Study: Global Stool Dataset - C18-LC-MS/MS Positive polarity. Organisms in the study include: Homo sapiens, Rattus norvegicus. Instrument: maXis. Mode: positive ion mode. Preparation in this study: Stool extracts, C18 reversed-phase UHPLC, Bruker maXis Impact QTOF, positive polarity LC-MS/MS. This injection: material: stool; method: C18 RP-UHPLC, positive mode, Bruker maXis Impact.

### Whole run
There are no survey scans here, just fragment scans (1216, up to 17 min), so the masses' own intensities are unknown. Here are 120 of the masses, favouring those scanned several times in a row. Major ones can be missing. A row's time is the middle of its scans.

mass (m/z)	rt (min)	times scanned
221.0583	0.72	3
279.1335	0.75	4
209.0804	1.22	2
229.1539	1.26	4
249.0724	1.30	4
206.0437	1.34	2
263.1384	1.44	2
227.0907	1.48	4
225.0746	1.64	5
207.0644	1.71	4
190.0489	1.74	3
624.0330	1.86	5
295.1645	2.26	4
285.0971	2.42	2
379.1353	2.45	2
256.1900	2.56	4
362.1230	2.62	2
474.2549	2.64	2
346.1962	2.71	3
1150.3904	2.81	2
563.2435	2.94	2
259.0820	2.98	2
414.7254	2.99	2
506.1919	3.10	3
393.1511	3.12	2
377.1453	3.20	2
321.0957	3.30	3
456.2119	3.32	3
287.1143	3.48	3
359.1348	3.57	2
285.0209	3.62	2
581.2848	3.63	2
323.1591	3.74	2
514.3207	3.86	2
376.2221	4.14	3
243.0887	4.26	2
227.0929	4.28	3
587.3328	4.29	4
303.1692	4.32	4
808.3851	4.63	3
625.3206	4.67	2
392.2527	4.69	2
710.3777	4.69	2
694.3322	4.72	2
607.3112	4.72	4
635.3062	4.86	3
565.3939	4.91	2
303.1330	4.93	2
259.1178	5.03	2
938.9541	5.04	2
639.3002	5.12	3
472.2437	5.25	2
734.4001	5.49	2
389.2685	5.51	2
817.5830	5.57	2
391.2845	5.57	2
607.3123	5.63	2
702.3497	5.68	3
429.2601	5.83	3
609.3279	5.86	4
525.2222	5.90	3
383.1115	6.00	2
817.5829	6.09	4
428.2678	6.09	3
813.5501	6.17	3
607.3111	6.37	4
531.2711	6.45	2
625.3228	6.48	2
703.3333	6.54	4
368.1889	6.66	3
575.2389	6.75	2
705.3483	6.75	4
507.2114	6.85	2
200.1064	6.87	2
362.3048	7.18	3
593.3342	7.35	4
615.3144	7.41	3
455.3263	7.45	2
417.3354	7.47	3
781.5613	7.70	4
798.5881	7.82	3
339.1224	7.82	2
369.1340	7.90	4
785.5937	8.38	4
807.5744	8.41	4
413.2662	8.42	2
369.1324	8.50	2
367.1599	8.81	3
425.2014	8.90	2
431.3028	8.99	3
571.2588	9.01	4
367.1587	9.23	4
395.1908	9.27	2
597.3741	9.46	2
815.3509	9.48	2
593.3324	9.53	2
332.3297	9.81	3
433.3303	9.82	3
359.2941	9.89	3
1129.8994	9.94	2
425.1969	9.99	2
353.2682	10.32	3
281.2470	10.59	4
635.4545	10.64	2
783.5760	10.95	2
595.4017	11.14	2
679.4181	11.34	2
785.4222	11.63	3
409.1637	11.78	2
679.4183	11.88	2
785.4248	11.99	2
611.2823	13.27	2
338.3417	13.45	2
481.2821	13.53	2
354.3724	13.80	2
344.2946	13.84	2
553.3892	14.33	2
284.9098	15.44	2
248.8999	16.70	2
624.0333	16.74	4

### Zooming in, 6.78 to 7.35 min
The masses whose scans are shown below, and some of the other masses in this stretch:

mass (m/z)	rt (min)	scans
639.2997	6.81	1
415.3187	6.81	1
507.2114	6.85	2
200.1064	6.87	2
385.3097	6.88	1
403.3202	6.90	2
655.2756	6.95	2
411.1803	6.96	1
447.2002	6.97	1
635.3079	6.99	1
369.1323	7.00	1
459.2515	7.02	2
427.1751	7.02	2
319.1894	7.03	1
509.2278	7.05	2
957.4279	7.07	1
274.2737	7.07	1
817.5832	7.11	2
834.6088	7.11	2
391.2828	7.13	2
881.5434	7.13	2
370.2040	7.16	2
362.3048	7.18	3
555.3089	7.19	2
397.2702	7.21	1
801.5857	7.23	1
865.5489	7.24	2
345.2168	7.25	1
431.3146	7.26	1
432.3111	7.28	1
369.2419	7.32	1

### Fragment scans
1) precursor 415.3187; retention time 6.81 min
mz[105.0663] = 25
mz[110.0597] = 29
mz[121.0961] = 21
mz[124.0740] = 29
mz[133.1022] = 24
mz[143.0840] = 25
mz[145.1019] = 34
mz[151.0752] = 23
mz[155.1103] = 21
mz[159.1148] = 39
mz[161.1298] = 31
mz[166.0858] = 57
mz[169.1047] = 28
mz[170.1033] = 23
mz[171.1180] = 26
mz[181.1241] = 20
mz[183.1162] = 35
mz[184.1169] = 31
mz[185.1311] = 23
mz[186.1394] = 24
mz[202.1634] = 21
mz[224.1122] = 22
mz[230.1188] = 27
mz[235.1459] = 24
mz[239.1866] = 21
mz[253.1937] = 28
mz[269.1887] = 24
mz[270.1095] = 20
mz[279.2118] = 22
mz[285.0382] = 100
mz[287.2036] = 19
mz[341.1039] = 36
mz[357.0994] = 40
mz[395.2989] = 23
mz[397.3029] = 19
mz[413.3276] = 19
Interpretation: Best ion formula, uncertain: C27H43O3+. This scan alone may not settle the call. Some main peaks are unassigned, so the spectrum may be mixed.

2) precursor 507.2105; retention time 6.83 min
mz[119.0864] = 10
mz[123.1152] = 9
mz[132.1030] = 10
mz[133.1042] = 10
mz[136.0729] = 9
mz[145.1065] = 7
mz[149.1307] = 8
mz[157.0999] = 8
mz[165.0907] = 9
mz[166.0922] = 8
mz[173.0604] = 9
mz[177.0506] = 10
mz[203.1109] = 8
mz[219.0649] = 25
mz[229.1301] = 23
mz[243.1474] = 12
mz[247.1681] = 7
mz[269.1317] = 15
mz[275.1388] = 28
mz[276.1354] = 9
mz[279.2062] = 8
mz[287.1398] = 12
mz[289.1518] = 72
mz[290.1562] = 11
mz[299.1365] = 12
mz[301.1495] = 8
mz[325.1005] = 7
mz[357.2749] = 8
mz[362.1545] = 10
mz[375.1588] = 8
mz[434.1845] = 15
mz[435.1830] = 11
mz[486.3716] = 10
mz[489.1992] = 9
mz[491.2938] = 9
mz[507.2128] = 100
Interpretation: Precursor loses H2O to 489.1992. Low-mass fragments fit 165.0907 C10H13O2+, 157.0999 C12H13+. No formula scored well. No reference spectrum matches.

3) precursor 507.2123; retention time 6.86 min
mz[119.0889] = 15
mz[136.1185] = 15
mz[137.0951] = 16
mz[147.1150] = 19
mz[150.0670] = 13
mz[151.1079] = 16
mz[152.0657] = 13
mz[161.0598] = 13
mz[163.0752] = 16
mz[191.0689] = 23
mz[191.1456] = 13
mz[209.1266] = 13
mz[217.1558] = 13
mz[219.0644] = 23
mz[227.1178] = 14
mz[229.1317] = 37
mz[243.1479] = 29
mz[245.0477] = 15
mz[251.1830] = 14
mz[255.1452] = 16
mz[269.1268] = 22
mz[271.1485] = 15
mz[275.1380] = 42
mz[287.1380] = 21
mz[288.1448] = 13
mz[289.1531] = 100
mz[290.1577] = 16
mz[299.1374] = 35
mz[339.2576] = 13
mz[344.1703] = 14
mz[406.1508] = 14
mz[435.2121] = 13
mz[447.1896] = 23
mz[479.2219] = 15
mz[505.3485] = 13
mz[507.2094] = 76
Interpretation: Precursor loses C2H4O2 to 447.1896. Formula candidates: C28H31N2O7+ 0.25. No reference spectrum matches.

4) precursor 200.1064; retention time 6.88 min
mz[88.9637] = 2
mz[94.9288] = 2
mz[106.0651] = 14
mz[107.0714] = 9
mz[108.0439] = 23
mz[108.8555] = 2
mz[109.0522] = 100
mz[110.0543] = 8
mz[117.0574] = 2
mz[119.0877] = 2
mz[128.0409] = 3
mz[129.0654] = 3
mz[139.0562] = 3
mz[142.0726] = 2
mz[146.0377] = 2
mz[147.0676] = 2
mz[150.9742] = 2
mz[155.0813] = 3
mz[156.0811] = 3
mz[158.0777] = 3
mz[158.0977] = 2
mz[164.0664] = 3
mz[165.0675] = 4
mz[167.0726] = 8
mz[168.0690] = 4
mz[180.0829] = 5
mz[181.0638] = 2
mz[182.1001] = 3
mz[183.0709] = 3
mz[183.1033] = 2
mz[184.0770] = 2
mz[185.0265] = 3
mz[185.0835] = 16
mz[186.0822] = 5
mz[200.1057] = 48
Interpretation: Likely formula C13H13NO ([M+H]+, ion C13H14NO+). (p = 0.93). Likely class: Benzene and substituted derivatives. This scan alone may not settle the call.
Peaks: 200.1057: C13H14NO+ precursor | 185.0835: C12H11NO+• | 109.0522: C6H7NO+• | 108.0439: C6H6NO+ loss of C7H8 | 106.0651: C7H8N+ loss of C6H6O

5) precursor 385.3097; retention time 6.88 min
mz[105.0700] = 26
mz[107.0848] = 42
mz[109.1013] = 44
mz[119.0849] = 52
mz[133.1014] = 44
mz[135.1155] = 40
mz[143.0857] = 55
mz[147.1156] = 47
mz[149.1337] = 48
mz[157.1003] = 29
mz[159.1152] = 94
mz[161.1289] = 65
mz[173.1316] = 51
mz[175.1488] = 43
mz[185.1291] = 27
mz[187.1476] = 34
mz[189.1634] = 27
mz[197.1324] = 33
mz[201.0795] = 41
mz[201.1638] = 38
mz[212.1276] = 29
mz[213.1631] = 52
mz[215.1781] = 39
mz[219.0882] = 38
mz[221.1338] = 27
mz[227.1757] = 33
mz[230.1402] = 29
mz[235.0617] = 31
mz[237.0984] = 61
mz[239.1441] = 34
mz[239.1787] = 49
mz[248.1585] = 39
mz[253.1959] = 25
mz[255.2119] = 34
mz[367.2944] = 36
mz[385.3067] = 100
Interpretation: Best ion formula, uncertain: C26H41O2+. (p = 0.87).
Peaks: 385.3067: C26H41O2+ precursor | 239.1787: C18H23+ loss of C8H18O2 | 215.1781: C16H23+ loss of C10H18O2 | 213.1631: C16H21+ loss of C10H20O2 | 201.1638: C15H21+ loss of C11H20O2 | 197.1324: C15H17+ loss of C11H24O2 | 189.1634: C14H21+ loss of C12H20O2 | 187.1476: C14H19+ loss of C12H22O2 | 173.1316: C13H17+ | 159.1152: C12H15+ | 157.1003: C12H13+ | 147.1156: C11H15+ | 143.0857: C11H11+ | 135.1155: C10H15+ | 133.1014: C10H13+ | 119.0849: C9H11+ | 109.1013: C8H13+ | 107.0848: C8H11+ | 105.0700: C8H9+

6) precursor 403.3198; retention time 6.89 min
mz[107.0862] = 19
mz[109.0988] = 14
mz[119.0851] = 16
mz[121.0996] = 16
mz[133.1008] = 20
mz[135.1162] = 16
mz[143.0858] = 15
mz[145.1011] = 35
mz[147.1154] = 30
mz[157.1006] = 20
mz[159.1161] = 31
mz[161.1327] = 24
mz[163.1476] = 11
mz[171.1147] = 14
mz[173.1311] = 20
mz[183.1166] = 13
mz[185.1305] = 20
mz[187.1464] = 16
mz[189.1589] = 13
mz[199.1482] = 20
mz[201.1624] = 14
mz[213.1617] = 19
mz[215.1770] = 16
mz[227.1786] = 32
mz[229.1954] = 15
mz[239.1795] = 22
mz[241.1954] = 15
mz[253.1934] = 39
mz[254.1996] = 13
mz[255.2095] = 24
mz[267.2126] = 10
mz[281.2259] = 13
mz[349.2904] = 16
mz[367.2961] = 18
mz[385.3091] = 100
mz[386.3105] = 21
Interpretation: Level 2: C26H46O5 | [M+H-2H2O]+ | CC(CCC(O)CCO)C1CCC2C3C(O)CC4CC(O)CCC4(C)C3CC(O)C12C.
Peaks: 385.3091: C26H41O2+ loss of H2O | 367.2961: C26H39O+ loss of 2 H2O | 255.2095: C19H27+ loss of C7H16O3 | 227.1786: C17H23+ loss of C9H20O3 | 213.1617: C16H21+ loss of C10H22O3 | 201.1624: C15H21+ | 187.1464: C14H19+ | 183.1166: C14H15+ | 173.1311: C13H17+ | 159.1161: C12H15+ | 157.1006: C12H13+ | 147.1154: C11H15+ | 145.1011: C11H13+ | 143.0858: C11H11+ | 135.1162: C10H15+ | 133.1008: C10H13+ | 119.0851: C9H11+

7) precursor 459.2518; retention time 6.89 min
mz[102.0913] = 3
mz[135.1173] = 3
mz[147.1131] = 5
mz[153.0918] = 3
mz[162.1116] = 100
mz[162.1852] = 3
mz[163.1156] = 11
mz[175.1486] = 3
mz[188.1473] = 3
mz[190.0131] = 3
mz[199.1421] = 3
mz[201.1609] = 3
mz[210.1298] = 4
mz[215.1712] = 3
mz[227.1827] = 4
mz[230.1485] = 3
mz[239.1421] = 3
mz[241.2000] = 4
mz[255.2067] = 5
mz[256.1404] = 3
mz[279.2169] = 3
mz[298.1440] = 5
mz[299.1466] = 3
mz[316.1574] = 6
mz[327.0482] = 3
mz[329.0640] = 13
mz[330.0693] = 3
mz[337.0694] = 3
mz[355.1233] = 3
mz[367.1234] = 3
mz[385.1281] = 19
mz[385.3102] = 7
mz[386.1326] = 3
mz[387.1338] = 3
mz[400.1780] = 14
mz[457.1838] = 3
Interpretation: Precursor loses C3H9N to 400.1780. Low-mass fragments fit 162.1116 C7H16NO3+. No formula scored well. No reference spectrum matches.

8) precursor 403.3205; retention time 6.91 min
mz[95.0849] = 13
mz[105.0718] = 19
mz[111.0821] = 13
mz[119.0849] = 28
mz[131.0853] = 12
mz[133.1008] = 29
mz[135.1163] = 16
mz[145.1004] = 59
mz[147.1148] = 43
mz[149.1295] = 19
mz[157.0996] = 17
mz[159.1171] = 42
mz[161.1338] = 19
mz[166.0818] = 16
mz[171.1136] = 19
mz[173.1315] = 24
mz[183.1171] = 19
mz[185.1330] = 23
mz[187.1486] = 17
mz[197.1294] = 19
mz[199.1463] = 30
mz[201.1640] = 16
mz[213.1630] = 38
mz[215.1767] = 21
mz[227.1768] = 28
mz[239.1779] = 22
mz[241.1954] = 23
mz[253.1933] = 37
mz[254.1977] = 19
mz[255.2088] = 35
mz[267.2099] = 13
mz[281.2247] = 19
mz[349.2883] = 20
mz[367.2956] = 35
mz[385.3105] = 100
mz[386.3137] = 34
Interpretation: The ion is C26H43O3+. This scan alone may not settle the call.

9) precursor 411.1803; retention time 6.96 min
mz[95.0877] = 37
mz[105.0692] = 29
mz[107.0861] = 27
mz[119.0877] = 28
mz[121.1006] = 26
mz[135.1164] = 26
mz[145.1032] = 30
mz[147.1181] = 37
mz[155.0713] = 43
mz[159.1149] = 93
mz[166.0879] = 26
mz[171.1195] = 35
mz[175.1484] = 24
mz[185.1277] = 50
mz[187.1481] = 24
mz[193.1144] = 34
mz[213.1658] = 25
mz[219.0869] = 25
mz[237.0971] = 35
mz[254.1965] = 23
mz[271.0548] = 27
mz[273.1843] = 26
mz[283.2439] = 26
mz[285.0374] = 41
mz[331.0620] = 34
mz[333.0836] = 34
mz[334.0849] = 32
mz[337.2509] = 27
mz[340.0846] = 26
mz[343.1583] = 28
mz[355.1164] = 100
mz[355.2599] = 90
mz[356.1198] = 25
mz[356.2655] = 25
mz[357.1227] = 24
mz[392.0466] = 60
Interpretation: Best ion formula, uncertain: C24H27O6+. Some main peaks are unassigned, so the spectrum may be mixed.

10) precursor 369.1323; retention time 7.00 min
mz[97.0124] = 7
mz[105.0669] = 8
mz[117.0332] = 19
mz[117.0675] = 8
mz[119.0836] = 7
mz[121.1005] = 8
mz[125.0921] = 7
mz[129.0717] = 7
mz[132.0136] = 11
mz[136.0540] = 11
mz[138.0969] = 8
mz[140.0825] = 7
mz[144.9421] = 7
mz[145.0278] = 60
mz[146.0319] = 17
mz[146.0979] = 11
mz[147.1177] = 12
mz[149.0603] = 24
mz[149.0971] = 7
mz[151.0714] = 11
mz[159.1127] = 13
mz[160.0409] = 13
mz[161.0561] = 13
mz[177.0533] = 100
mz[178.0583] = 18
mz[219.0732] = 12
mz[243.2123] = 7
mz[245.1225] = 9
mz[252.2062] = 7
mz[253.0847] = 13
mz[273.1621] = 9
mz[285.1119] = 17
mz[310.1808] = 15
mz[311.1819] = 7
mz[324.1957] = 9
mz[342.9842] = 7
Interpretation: Likely formula C21H20O6 ([M+H]+, ion C21H21O6+). (p = 0.81).
Peaks: 285.1119: C17H17O4+ loss of C4H4O2 | 253.0847: C16H13O3+ loss of C5H8O3 | 177.0533: C10H9O3+ loss of C11H12O3 | 145.0278: C9H5O2+ | 121.1005: C9H13+ | 117.0332: C8H5O+

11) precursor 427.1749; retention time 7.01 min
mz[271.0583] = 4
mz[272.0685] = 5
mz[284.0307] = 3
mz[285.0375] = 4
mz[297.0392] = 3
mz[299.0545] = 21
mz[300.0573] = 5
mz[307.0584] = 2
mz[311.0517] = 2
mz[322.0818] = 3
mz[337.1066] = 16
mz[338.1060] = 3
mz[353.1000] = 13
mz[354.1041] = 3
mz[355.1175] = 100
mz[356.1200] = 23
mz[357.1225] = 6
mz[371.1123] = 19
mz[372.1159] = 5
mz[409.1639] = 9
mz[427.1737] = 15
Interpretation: Level 3: related to the [M+H]+ ion of Cratoxyarborenone E, COc1c(O)cc2c(=O)c3c(O)cc(O)c(CC=C(C)C)c3oc2c1CC=C(C)C, with +O (+15.9949 Da). So [M+H]+ of C24H26O7. Treat the relationship as a lead only.
Peaks: 427.1737: C24H27O7+ precursor | 371.1123: C20H19O7+ loss of C4H8 | 355.1175: C20H19O6+ loss of C4H8O | 353.1000: C20H17O6+ loss of C4H10O | 337.1066: C20H17O5+ loss of C4H10O2 | 299.0545: C16H11O6+ loss of C8H16O | 297.0392: C16H9O6+ loss of C8H18O | 285.0375: C15H9O6+ loss of C9H18O | 271.0583: C15H11O5+ loss of C9H16O2

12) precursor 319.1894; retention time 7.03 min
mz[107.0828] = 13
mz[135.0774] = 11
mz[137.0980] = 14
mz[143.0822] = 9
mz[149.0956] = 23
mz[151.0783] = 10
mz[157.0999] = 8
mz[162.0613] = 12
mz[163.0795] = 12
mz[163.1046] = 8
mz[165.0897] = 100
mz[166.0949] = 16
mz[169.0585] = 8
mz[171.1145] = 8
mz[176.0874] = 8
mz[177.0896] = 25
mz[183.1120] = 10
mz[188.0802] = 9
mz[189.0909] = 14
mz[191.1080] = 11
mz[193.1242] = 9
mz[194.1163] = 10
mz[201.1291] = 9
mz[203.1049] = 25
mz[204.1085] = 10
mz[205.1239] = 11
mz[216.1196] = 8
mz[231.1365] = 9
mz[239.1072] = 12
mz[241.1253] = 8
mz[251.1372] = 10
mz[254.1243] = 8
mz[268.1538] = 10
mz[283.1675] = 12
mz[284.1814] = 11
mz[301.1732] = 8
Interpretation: The ion is C19H27O4+. (p = 0.95).
Peaks: 283.1675: C19H23O2+ loss of 2 H2O | 231.1365: C15H19O2+ loss of C4H8O2 | 203.1049: C13H15O2+ loss of C6H12O2 | 189.0909: C12H13O2+ loss of C7H14O2 | 177.0896: C11H13O2+ loss of C8H14O2 | 165.0897: C10H13O2+ loss of C9H14O2 | 157.0999: C12H13+ loss of C7H14O4 | 149.0956: C10H13O+ loss of C9H14O3

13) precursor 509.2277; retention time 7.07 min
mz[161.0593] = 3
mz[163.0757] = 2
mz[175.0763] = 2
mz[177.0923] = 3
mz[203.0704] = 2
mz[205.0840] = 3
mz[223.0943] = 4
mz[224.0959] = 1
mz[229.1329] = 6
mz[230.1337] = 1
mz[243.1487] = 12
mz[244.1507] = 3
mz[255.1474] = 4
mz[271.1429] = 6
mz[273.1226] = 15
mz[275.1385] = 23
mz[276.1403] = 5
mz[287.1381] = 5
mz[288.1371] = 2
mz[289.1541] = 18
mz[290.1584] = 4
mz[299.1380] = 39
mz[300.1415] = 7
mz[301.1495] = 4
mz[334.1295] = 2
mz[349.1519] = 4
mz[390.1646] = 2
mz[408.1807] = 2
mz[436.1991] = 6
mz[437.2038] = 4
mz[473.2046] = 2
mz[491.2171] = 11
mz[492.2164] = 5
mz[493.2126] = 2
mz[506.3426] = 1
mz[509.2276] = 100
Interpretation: Formula only (level 4): ion C28H33N2O7+; adduct uncertain.
Peaks: 509.2276: C28H33N2O7+ precursor | 491.2171: C28H31N2O6+ loss of H2O | 473.2046: C28H29N2O5+ loss of 2 H2O | 437.2038: C25H29N2O5+ loss of C3H4O2 | 436.1991: C25H28N2O5+• | 349.1519: C21H21N2O3+ loss of C7H12O4 | 299.1380: C17H19N2O3+ | 289.1541: C16H21N2O3+ | 287.1381: C16H19N2O3+ | 275.1385: C15H19N2O3+ | 273.1226: C15H17N2O3+ | 271.1429: C16H19N2O2+ | 255.1474: C16H19N2O+ | 243.1487: C15H19N2O+ | 229.1329: C14H17N2O+ | 205.0840: C12H13O3+ | 161.0593: C10H9O2+

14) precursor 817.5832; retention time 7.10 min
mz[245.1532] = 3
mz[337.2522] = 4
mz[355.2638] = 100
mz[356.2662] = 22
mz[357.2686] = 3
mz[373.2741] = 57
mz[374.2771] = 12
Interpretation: The ion is C48H81O10+. This scan alone may not settle the call.

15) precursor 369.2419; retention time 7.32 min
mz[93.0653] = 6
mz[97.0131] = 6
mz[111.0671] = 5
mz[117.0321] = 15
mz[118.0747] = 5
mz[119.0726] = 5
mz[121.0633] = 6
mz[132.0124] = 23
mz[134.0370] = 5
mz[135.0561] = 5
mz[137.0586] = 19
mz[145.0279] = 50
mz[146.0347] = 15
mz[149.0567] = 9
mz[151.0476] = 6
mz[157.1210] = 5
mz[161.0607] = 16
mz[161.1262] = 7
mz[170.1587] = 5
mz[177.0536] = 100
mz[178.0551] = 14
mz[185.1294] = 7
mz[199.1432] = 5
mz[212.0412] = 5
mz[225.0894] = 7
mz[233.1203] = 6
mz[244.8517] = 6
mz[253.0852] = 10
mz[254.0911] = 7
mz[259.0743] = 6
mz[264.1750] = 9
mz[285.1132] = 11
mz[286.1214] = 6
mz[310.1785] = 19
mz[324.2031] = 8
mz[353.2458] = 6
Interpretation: Best ion formula, uncertain: C24H33O3+. (p = 0.89).
Peaks: 225.0894: C15H13O2+ loss of C9H20O | 177.0536: C10H9O3+ loss of C14H24 | 157.1210: C9H17O2+ | 146.0347: C9H6O2+• | 145.0279: C9H5O2+ | 137.0586: C8H9O2+ | 121.0633: C8H9O+ | 117.0321: C8H5O+

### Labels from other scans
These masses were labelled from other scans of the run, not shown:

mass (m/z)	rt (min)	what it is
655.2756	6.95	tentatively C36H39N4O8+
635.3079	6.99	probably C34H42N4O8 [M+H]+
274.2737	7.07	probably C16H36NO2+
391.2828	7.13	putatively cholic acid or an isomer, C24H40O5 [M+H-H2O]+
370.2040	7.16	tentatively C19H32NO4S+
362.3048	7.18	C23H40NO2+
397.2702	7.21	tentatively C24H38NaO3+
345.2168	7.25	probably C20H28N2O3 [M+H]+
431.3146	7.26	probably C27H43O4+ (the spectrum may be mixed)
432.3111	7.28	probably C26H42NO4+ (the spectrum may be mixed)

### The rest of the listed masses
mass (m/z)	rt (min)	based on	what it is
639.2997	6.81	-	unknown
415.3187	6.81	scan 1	tentatively C27H43O3+ (the spectrum may be mixed)
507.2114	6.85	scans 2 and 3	unknown
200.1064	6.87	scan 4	probably C13H13NO [M+H]+
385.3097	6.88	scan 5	tentatively C26H41O2+
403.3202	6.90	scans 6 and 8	putatively CC(CCC(O)CCO)C1CCC2C3C(O)CC4CC(O)CCC4(C)C3CC(O)C12C, C26H46O5 [M+H-2H2O]+
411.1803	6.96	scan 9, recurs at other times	tentatively C24H27O6+ (the spectrum may be mixed) (perhaps background, or a peak's tail)
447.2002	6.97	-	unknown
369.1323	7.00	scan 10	probably C21H20O6 [M+H]+
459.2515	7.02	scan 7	unknown
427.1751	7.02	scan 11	probably C24H26O7 [M+H]+
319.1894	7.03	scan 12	C19H27O4+
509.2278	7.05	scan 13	C28H33N2O7+
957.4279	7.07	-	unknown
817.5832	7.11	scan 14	probably C48H81O10+
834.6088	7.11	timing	probably [2M+NH4]+ of the molecule that gives 391.2828 (putatively cholic acid or an isomer)
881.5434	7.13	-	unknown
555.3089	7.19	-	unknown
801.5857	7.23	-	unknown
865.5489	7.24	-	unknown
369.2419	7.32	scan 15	tentatively C24H33O3+

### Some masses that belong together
- At 7.13 min, 2 masses probably come from one molecule, putatively cholic acid or an isomer (C24H40O5): 391.2828 [M+H-H2O]+ and 834.6088 [2M+NH4]+.